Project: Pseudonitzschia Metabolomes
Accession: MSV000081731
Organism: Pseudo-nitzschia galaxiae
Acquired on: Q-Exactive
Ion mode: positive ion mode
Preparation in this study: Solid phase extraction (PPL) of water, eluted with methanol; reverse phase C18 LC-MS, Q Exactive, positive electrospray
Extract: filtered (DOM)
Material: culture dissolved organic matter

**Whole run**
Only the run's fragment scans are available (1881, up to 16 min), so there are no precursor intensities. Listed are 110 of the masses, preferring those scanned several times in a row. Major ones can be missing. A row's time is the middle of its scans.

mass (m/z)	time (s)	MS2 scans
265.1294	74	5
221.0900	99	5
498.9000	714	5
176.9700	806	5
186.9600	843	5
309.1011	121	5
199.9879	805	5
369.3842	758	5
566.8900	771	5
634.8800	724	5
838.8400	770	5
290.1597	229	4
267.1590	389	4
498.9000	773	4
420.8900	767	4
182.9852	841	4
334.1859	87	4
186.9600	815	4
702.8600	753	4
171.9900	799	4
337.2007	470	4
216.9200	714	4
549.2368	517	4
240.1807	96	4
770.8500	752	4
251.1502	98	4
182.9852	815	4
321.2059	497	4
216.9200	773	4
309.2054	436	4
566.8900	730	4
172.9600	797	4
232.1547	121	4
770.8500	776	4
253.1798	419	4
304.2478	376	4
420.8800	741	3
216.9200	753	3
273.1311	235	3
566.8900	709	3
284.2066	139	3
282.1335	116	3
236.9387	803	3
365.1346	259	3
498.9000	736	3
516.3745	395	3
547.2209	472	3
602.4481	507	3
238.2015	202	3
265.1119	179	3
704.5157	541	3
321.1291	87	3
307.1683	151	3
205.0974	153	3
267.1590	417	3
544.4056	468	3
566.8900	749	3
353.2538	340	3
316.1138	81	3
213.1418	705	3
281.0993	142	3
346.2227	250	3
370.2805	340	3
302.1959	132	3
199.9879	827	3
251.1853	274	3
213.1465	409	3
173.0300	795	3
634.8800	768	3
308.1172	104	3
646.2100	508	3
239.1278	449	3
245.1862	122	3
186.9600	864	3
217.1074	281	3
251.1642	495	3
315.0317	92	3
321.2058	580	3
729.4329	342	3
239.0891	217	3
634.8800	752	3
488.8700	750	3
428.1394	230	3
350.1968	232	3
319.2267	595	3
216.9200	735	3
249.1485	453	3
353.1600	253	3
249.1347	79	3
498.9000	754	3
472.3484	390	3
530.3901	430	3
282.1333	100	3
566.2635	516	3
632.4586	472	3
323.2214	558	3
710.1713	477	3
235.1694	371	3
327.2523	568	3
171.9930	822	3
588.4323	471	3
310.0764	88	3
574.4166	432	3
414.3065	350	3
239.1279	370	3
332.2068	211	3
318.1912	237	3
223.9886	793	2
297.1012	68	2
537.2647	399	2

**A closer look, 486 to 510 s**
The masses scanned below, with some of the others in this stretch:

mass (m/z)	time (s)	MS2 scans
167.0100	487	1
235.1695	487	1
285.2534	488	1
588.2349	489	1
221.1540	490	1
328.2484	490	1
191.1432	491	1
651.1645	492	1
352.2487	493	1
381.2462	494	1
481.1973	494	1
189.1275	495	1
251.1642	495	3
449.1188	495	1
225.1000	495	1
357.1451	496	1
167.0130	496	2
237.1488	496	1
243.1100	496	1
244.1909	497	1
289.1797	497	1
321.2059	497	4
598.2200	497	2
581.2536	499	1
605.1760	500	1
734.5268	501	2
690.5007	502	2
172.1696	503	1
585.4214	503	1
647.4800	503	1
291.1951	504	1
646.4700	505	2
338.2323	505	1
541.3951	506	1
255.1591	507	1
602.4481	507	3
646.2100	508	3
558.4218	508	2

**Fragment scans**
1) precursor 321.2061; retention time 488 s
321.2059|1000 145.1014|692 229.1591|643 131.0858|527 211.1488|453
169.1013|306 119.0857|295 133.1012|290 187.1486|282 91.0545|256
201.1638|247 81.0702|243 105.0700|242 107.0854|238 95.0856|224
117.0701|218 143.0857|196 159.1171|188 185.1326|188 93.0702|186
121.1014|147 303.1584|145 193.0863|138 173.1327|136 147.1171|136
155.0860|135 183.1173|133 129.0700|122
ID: Likely formula C19H28O4 ([M+H]+, ion C19H29O4+). Estimated probability 0.80.
Fragment ions: m/z 81.0702 C6H9+; m/z 91.0545 C7H7+; m/z 93.0702 C7H9+; m/z 95.0856 C7H11+; m/z 105.0700 C8H9+; m/z 107.0854 C8H11+; m/z 117.0701 C9H9+; m/z 119.0857 C9H11+; m/z 121.1014 C9H13+; m/z 129.0700 C10H9+; m/z 131.0858 C10H11+; m/z 133.1012 C10H13+; m/z 143.0857 C11H11+; m/z 145.1014 C11H13+; m/z 147.1171 C11H15+; m/z 155.0860 C12H11+; m/z 159.1171 C12H15+; m/z 169.1013 C13H13+; m/z 173.1327 C13H17+; m/z 185.1326 C14H17+; m/z 187.1486 C14H19+; m/z 193.0863 C11H13O3+; m/z 201.1638 C15H21+; m/z 211.1488 C16H19+; m/z 229.1591 C16H21O+ (loss of C3H8O3); m/z 321.2059 C19H29O4+ precursor

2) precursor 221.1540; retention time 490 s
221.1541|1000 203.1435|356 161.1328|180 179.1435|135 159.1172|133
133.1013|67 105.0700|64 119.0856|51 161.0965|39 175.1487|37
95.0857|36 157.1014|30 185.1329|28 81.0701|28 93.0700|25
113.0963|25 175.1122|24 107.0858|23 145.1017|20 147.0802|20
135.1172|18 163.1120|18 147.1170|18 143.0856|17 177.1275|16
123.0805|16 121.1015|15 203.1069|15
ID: Composition C14H21O2+; not identified further. Estimated probability 0.99.
Fragment ions: m/z 81.0701 C6H9+; m/z 93.0700 C7H9+; m/z 95.0857 C7H11+; m/z 105.0700 C8H9+; m/z 107.0858 C8H11+; m/z 113.0963 C7H13O+; m/z 119.0856 C9H11+; m/z 121.1015 C9H13+; m/z 123.0805 C8H11O+ (loss of C6H10O); m/z 133.1013 C10H13+ (loss of C4H8O2); m/z 135.1172 C10H15+ (loss of C4H6O2); m/z 143.0856 C11H11+; m/z 145.1017 C11H13+ (loss of C3H8O2); m/z 147.0802 C10H11O+ (loss of C4H10O); m/z 147.1170 C11H15+ (loss of C3H6O2); m/z 157.1014 C12H13+; m/z 159.1172 C12H15+ (loss of C2H6O2); m/z 161.0965 C11H13O+ (loss of C3H8O); m/z 161.1328 C12H17+ (loss of C2H4O2); m/z 163.1120 C11H15O+ (loss of C3H6O); m/z 175.1122 C12H15O+ (loss of C2H6O); m/z 175.1487 C13H19+ (loss of CH2O2); m/z 177.1275 C12H17O+ (loss of C2H4O); m/z 179.1435 C12H19O+ (loss of C2H2O); m/z 185.1329 C14H17+ (loss of 2 H2O); m/z 203.1435 C14H19O+ (loss of H2O); m/z 221.1541 C14H21O2+ precursor

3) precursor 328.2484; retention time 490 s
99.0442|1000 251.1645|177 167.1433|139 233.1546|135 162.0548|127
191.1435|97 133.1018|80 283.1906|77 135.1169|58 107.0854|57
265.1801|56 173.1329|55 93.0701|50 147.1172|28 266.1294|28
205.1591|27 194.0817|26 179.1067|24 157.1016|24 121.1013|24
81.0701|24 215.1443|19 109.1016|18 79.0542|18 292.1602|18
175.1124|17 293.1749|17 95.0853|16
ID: Formula candidates: C18H34NO4+, score 0.83. If C18H34NO4+: assigned product ions: 283.1906 C16H27O4+, 265.1801 C16H25O3+, 251.1645 C15H23O3+, 233.1546 C15H21O2+, 173.1329 C13H17+, 167.1433 C11H19O+, 135.1169 C10H15+, 133.1018 C10H13+, 107.0854 C8H11+, 99.0442 C5H7O2+, 93.0701 C7H9+.

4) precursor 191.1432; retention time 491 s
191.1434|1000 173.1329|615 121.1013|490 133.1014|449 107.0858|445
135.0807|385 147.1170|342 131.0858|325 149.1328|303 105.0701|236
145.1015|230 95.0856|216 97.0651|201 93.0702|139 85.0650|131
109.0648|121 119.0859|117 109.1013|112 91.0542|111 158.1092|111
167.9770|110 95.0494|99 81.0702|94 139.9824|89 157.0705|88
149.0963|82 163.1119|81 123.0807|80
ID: Composition C13H19O+; not identified further. Estimated probability 1.00.
Fragment ions: m/z 81.0702 C6H9+; m/z 85.0650 C5H9O+; m/z 91.0542 C7H7+; m/z 93.0702 C7H9+ (loss of C6H10O); m/z 95.0494 C6H7O+ (loss of C7H12); m/z 95.0856 C7H11+ (loss of C6H8O); m/z 97.0651 C6H9O+ (loss of C7H10); m/z 105.0701 C8H9+ (loss of C5H10O); m/z 107.0858 C8H11+ (loss of C5H8O); m/z 109.0648 C7H9O+ (loss of C6H10); m/z 109.1013 C8H13+ (loss of C5H6O); m/z 119.0859 C9H11+ (loss of C4H8O); m/z 121.1013 C9H13+ (loss of C4H6O); m/z 123.0807 C8H11O+ (loss of C5H8); m/z 131.0858 C10H11+ (loss of C3H8O); m/z 133.1014 C10H13+ (loss of C3H6O); m/z 135.0807 C9H11O+ (loss of C4H8); m/z 145.1015 C11H13+ (loss of C2H6O); m/z 147.1170 C11H15+ (loss of C2H4O); m/z 149.0963 C10H13O+ (loss of C3H6); m/z 149.1328 C11H17+ (loss of C2H2O); m/z 158.1092 C12H14+•; m/z 163.1119 C11H15O+ (loss of C2H4); m/z 173.1329 C13H17+ (loss of H2O); m/z 191.1434 C13H19O+ precursor

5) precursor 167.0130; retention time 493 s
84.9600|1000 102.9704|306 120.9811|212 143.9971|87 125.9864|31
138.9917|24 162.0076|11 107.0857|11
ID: Likely inorganic or metal-containing ion. Estimated probability 0.80.

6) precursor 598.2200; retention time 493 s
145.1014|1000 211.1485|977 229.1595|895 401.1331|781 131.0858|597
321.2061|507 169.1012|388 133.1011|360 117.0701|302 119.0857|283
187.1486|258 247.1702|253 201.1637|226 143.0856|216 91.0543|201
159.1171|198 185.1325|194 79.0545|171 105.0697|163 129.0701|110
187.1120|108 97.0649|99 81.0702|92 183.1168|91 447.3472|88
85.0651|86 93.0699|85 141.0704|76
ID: Formula candidates: C20H40NO19+, score 0.43; C31H37NO9P+, score 0.15. By mass alone: 169.1012 C13H13+, 159.1171 C12H15+, 145.1014 C11H13+, 143.0856 C11H11+, 141.0704 C11H9+, 133.1011 C10H13+, 131.0858 C10H11+, 129.0701 C10H9+, 119.0857 C9H11+, 117.0701 C9H9+, 105.0697 C8H9+, 97.0649 C6H9O+, 93.0699 C7H9+, 91.0543 C7H7+, 85.0651 C5H9O+, 81.0702 C6H9+, 79.0545 C6H7+.

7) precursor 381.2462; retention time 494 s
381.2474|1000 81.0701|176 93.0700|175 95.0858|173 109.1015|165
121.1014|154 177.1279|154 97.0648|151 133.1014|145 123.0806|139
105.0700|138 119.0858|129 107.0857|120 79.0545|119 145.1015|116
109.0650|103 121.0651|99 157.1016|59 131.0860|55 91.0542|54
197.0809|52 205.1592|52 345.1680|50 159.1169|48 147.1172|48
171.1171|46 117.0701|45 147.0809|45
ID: Formula candidates: C22H37O3S+, score 0.52. If C22H37O3S+: assigned ions: 205.1592 C14H21O+, 177.1279 C12H17O+, 171.1171 C13H15+, 159.1169 C12H15+, 157.1016 C12H13+, 147.1172 C11H15+, 147.0809 C10H11O+, 145.1015 C11H13+, 133.1014 C10H13+, 131.0860 C10H11+, 123.0806 C8H11O+, 121.1014 C9H13+, 121.0651 C8H9O+, 119.0858 C9H11+, 117.0701 C9H9+, 109.1015 C8H13+, 109.0650 C7H9O+, 107.0857 C8H11+, 105.0700 C8H9+, 97.0648 C6H9O+, 95.0858 C7H11+, 93.0700 C7H9+, 91.0542 C7H7+, 81.0701 C6H9+, 79.0545 C6H7+.

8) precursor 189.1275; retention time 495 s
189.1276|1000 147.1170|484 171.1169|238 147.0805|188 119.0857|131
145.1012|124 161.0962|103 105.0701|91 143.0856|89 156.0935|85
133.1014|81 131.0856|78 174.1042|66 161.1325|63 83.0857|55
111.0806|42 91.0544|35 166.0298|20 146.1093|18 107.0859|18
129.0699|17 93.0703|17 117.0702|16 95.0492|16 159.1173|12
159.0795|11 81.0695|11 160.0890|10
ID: Composition C13H17O+; not identified further. Estimated probability 1.00.
Fragment ions: m/z 83.0857 C6H11+; m/z 91.0544 C7H7+ (loss of C6H10O); m/z 105.0701 C8H9+ (loss of C5H8O); m/z 111.0806 C7H11O+ (loss of C6H6); m/z 119.0857 C9H11+ (loss of C4H6O); m/z 131.0856 C10H11+ (loss of C3H6O); m/z 133.1014 C10H13+ (loss of C3H4O); m/z 143.0856 C11H11+ (loss of C2H6O); m/z 145.1012 C11H13+ (loss of C2H4O); m/z 147.0805 C10H11O+ (loss of C3H6); m/z 147.1170 C11H15+ (loss of C2H2O); m/z 156.0935 C12H12+•; m/z 161.0962 C11H13O+ (loss of C2H4); m/z 161.1325 C12H17+ (loss of CO); m/z 171.1169 C13H15+ (loss of H2O); m/z 174.1042 C12H14O+•; m/z 189.1276 C13H17O+ precursor

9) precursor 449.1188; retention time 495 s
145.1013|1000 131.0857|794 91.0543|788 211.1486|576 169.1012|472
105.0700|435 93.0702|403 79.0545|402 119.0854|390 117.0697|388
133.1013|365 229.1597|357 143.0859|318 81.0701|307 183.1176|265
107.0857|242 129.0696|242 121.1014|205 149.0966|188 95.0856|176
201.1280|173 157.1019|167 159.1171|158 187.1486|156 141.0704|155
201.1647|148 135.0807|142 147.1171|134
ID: Formula candidates: C20H21N2O10+, score 0.66; C16H27NaO11P+, score 0.19. The first would be C20H20N2O10 as [M+H]+. If C20H21N2O10+: peaks explained: 211.1486 C16H19+, 201.1280 C14H17O+, 183.1176 C14H15+, 169.1012 C13H13+, 159.1171 C12H15+, 157.1019 C12H13+, 149.0966 C10H13O+, 147.1171 C11H15+, 145.1013 C11H13+, 143.0859 C11H11+, 141.0704 C11H9+, 135.0807 C9H11O+, 133.1013 C10H13+, 131.0857 C10H11+, 129.0696 C10H9+, 121.1014 C9H13+, 119.0854 C9H11+, 117.0697 C9H9+, 107.0857 C8H11+, 105.0700 C8H9+, 95.0856 C7H11+, 93.0702 C7H9+, 91.0543 C7H7+, 81.0701 C6H9+, 79.0545 C6H7+.

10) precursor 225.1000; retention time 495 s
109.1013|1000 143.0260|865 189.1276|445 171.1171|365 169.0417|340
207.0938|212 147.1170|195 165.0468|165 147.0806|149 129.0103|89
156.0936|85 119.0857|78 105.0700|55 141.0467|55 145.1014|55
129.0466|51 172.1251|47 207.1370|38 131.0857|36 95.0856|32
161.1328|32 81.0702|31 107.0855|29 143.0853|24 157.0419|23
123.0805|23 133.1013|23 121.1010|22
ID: By mass alone: 145.1014 C11H13+, 119.0857 C9H11+, 109.1013 C8H13+, 105.0700 C8H9+.

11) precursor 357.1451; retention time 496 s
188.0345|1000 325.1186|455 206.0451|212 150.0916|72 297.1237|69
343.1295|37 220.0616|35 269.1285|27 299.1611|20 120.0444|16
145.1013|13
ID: Ion formula probably C19H21N2O5+. Estimated probability 0.85.
Fragment ions: m/z 150.0916 C9H12NO+; m/z 188.0345 C10H6NO3+; m/z 206.0451 C10H8NO4+; m/z 297.1237 C17H17N2O3+ (loss of C2H4O2); m/z 325.1186 C18H17N2O4+ (loss of CH4O)

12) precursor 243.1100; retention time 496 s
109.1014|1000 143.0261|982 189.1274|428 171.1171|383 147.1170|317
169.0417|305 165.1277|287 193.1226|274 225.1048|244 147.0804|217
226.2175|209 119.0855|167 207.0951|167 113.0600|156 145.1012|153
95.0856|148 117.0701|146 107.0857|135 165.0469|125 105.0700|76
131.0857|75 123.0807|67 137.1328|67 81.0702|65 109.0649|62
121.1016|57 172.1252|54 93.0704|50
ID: By mass alone: 147.1170 C11H15+, 145.1012 C11H13+, 131.0857 C10H11+, 123.0807 C8H11O+, 121.1016 C9H13+, 119.0855 C9H11+, 117.0701 C9H9+, 113.0600 C6H9O2+, 109.1014 C8H13+, 109.0649 C7H9O+, 107.0857 C8H11+, 105.0700 C8H9+, 95.0856 C7H11+, 81.0702 C6H9+.

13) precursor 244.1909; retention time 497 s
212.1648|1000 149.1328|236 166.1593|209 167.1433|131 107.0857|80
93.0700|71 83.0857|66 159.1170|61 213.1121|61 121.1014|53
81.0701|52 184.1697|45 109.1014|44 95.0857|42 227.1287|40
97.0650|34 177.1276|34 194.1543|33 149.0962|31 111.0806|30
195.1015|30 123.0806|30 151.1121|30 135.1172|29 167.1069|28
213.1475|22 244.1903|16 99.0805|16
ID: Likely formula C13H25NO3 ([M+H]+, ion C13H26NO3+). Estimated probability 0.99. Class: Fatty Acyls.
Fragment ions: m/z 81.0701 C6H9+; m/z 83.0857 C6H11+; m/z 93.0700 C7H9+; m/z 95.0857 C7H11+; m/z 107.0857 C8H11+; m/z 109.1014 C8H13+; m/z 121.1014 C9H13+; m/z 149.1328 C11H17+; m/z 159.1170 C12H15+; m/z 166.1593 C11H20N+ (loss of C2H6O3); m/z 167.1433 C11H19O+ (loss of C2H7NO2); m/z 184.1697 C11H22NO+ (loss of C2H4O2); m/z 212.1648 C12H22NO2+ (loss of CH4O); m/z 244.1903 C13H26NO3+ precursor

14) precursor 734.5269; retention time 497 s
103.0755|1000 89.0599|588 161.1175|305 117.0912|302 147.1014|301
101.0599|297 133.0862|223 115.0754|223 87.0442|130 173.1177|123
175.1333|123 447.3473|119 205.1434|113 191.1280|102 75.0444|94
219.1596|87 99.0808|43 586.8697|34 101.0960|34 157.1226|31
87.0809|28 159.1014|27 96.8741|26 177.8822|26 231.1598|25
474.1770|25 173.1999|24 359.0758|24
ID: Ion formula probably C35H76NO14+. Estimated probability 0.65.
Fragment ions: m/z 75.0444 C3H7O2+; m/z 87.0442 C4H7O2+; m/z 89.0599 C4H9O2+; m/z 99.0808 C6H11O+; m/z 101.0599 C5H9O2+; m/z 103.0755 C5H11O2+; m/z 115.0754 C6H11O2+; m/z 117.0912 C6H13O2+; m/z 133.0862 C6H13O3+; m/z 147.1014 C7H15O3+; m/z 161.1175 C8H17O3+; m/z 173.1177 C9H17O3+; m/z 175.1333 C9H19O3+; m/z 191.1280 C9H19O4+; m/z 205.1434 C10H21O4+; m/z 219.1596 C11H23O4+

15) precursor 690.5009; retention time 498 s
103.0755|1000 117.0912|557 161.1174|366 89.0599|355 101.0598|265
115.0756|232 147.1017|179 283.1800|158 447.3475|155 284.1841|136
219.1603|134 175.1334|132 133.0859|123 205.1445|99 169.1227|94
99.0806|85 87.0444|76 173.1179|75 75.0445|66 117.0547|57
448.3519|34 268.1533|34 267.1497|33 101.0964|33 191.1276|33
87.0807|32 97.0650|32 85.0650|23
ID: Likely formula C33H68O13 ([M+NH4]+, ion C33H72NO13+). Estimated probability 0.75.
Fragment ions: m/z 75.0445 C3H7O2+; m/z 87.0444 C4H7O2+; m/z 89.0599 C4H9O2+; m/z 99.0806 C6H11O+; m/z 101.0598 C5H9O2+; m/z 103.0755 C5H11O2+; m/z 115.0756 C6H11O2+; m/z 117.0547 C5H9O3+; m/z 117.0912 C6H13O2+; m/z 133.0859 C6H13O3+; m/z 147.1017 C7H15O3+; m/z 161.1174 C8H17O3+; m/z 169.1227 C10H17O2+; m/z 173.1179 C9H17O3+; m/z 175.1334 C9H19O3+; m/z 205.1445 C10H21O4+; m/z 219.1603 C11H23O4+

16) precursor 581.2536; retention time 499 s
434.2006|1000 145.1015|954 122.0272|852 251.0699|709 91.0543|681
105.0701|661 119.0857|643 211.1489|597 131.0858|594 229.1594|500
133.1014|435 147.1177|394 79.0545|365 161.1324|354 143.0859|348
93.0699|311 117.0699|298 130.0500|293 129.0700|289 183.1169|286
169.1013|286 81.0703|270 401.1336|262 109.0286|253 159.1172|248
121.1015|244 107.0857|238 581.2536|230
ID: By mass alone: 169.1013 C13H13+, 161.1324 C12H17+, 159.1172 C12H15+, 145.1015 C11H13+, 143.0859 C11H11+, 133.1014 C10H13+, 131.0858 C10H11+, 130.0500 C5H8NO3+, 129.0700 C10H9+, 121.1015 C9H13+, 119.0857 C9H11+, 117.0699 C9H9+, 109.0286 C6H5O2+, 107.0857 C8H11+, 105.0701 C8H9+, 93.0699 C7H9+, 91.0543 C7H7+, 81.0703 C6H9+, 79.0545 C6H7+.

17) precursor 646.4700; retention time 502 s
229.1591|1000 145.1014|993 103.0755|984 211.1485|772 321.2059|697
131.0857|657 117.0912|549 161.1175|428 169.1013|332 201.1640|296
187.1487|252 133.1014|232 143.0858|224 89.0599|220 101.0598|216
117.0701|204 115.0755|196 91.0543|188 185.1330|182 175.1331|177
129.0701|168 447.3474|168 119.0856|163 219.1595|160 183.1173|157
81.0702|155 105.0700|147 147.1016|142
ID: Formula candidates: C38H64NO7+, score 0.21. By mass alone: 169.1013 C13H13+, 161.1175 C8H17O3+, 147.1016 C7H15O3+, 145.1014 C11H13+, 143.0858 C11H11+, 133.1014 C10H13+, 131.0857 C10H11+, 129.0701 C10H9+, 119.0856 C9H11+, 117.0912 C6H13O2+, 117.0701 C9H9+, 115.0755 C6H11O2+, 105.0700 C8H9+, 103.0755 C5H11O2+, 101.0598 C5H9O2+, 91.0543 C7H7+, 89.0599 C4H9O2+, 81.0702 C6H9+.

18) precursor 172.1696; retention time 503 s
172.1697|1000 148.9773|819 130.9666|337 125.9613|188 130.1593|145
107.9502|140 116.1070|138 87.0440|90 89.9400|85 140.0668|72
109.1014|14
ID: Ion formula probably C10H22NO+. Much of the strong signal is not assigned to this ion.

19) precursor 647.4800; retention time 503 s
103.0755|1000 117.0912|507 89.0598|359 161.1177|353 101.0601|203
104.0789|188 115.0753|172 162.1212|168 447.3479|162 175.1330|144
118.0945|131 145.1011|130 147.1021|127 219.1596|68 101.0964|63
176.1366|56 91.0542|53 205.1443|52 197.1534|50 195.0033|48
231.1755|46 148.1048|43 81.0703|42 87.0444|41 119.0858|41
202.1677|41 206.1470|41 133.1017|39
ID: By mass alone: 161.1177 C8H17O3+, 147.1021 C7H15O3+, 145.1011 C11H13+, 117.0912 C6H13O2+, 115.0753 C6H11O2+, 103.0755 C5H11O2+, 101.0964 C6H13O+, 101.0601 C5H9O2+, 91.0542 C7H7+, 89.0598 C4H9O2+.

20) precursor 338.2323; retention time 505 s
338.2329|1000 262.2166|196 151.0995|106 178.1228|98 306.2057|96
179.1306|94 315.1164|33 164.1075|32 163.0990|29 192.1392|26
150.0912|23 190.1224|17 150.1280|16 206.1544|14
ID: Likely formula C19H31NO4 ([M+H]+, ion C19H32NO4+). Estimated probability 0.72.
Fragment ions: m/z 150.0912 C9H12NO+; m/z 150.1280 C10H16N+; m/z 151.0995 C9H13NO+•; m/z 163.0990 C10H13NO+•; m/z 164.1075 C10H14NO+; m/z 178.1228 C11H16NO+; m/z 179.1306 C11H17NO+•; m/z 190.1224 C12H16NO+; m/z 192.1392 C12H18NO+; m/z 206.1544 C13H20NO+; m/z 262.2166 C17H28NO+ (loss of C2H4O3); m/z 306.2057 C18H28NO3+ (loss of CH4O); m/z 338.2329 C19H32NO4+ precursor

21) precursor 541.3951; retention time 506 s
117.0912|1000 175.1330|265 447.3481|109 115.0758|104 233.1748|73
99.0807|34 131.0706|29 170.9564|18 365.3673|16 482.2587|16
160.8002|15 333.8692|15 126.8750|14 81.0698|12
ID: Tentatively PPG (9), CC(O)COC(C)COC(C)COC(C)COC(C)COC(C)COC(C)COC(C)COC(C)CO (C27H56O10, [M+H]+). Estimated probability 0.67. Class: Organooxygen compounds.
Fragment ions: m/z 115.0758 C6H11O2+; m/z 117.0912 C6H13O2+; m/z 175.1330 C9H19O3+; m/z 233.1748 C12H25O4+
Candidates for C27H56O10 [M+H]+, with the chance of each: 0.67 PPG (9), CC(O)COC(C)COC(C)COC(C)COC(C)COC(C)COC(C)COC(C)COC(C)CO; 0.33 other

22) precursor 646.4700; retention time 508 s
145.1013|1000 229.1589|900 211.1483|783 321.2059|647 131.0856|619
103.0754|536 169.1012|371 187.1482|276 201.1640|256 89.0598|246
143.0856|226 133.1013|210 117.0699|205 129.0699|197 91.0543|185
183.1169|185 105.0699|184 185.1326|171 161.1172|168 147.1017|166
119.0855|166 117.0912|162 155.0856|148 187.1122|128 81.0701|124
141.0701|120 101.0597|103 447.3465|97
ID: Formula candidates: C38H64NO7+, score 0.20. By mass alone: 169.1012 C13H13+, 161.1172 C8H17O3+, 155.0856 C12H11+, 147.1017 C7H15O3+, 145.1013 C11H13+, 143.0856 C11H11+, 141.0701 C11H9+, 133.1013 C10H13+, 131.0856 C10H11+, 129.0699 C10H9+, 119.0855 C9H11+, 117.0912 C6H13O2+, 117.0699 C9H9+, 105.0699 C8H9+, 103.0754 C5H11O2+, 101.0597 C5H9O2+, 91.0543 C7H7+, 89.0598 C4H9O2+, 81.0701 C6H9+.

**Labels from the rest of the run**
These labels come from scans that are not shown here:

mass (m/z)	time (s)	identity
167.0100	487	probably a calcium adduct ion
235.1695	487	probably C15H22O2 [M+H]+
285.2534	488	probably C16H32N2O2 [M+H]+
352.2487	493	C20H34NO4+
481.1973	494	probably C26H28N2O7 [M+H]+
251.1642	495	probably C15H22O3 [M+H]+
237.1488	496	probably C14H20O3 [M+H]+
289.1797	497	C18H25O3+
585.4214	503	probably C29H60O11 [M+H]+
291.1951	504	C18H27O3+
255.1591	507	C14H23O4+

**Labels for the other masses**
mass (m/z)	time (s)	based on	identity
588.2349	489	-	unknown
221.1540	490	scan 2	C14H21O2+
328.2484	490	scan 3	unknown
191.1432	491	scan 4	C13H19O+
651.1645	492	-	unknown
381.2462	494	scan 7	unknown
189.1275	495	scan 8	C13H17O+
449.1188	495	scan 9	unknown
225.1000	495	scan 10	unknown
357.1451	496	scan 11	tentatively C19H21N2O5+
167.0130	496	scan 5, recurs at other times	probably an inorganic or metal-containing ion (perhaps background, or a peak's tail)
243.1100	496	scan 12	unknown
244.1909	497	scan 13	probably C13H25NO3 [M+H]+
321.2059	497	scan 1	probably C19H28O4 [M+H]+
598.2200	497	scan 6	unknown
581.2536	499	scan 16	unknown
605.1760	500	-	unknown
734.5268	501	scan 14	tentatively C35H76NO14+
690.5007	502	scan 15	probably C33H68O13 [M+NH4]+
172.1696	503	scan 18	tentatively C10H22NO+ (the spectrum may be mixed)
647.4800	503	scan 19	unknown
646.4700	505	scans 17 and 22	unknown
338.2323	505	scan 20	probably C19H31NO4 [M+H]+
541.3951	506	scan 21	tentatively PPG (9), C27H56O10 [M+H]+, usually a lab contaminant
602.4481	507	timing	probably [M+NH4]+ of the molecule that gives 585.4214 (C29H60O11)
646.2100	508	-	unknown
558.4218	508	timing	probably [M+NH4]+ of the molecule that gives 541.3951 (tentatively PPG (9)), usually a lab contaminant

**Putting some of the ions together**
- At 503 s, 2 masses probably come from one molecule, C29H60O11: 585.4214 [M+H]+ and 602.4481 [M+NH4]+.
- At 506 s, 2 masses probably come from one molecule, tentatively PPG (9) (C27H56O10), usually a lab contaminant: 541.3951 [M+H]+ and 558.4218 [M+NH4]+.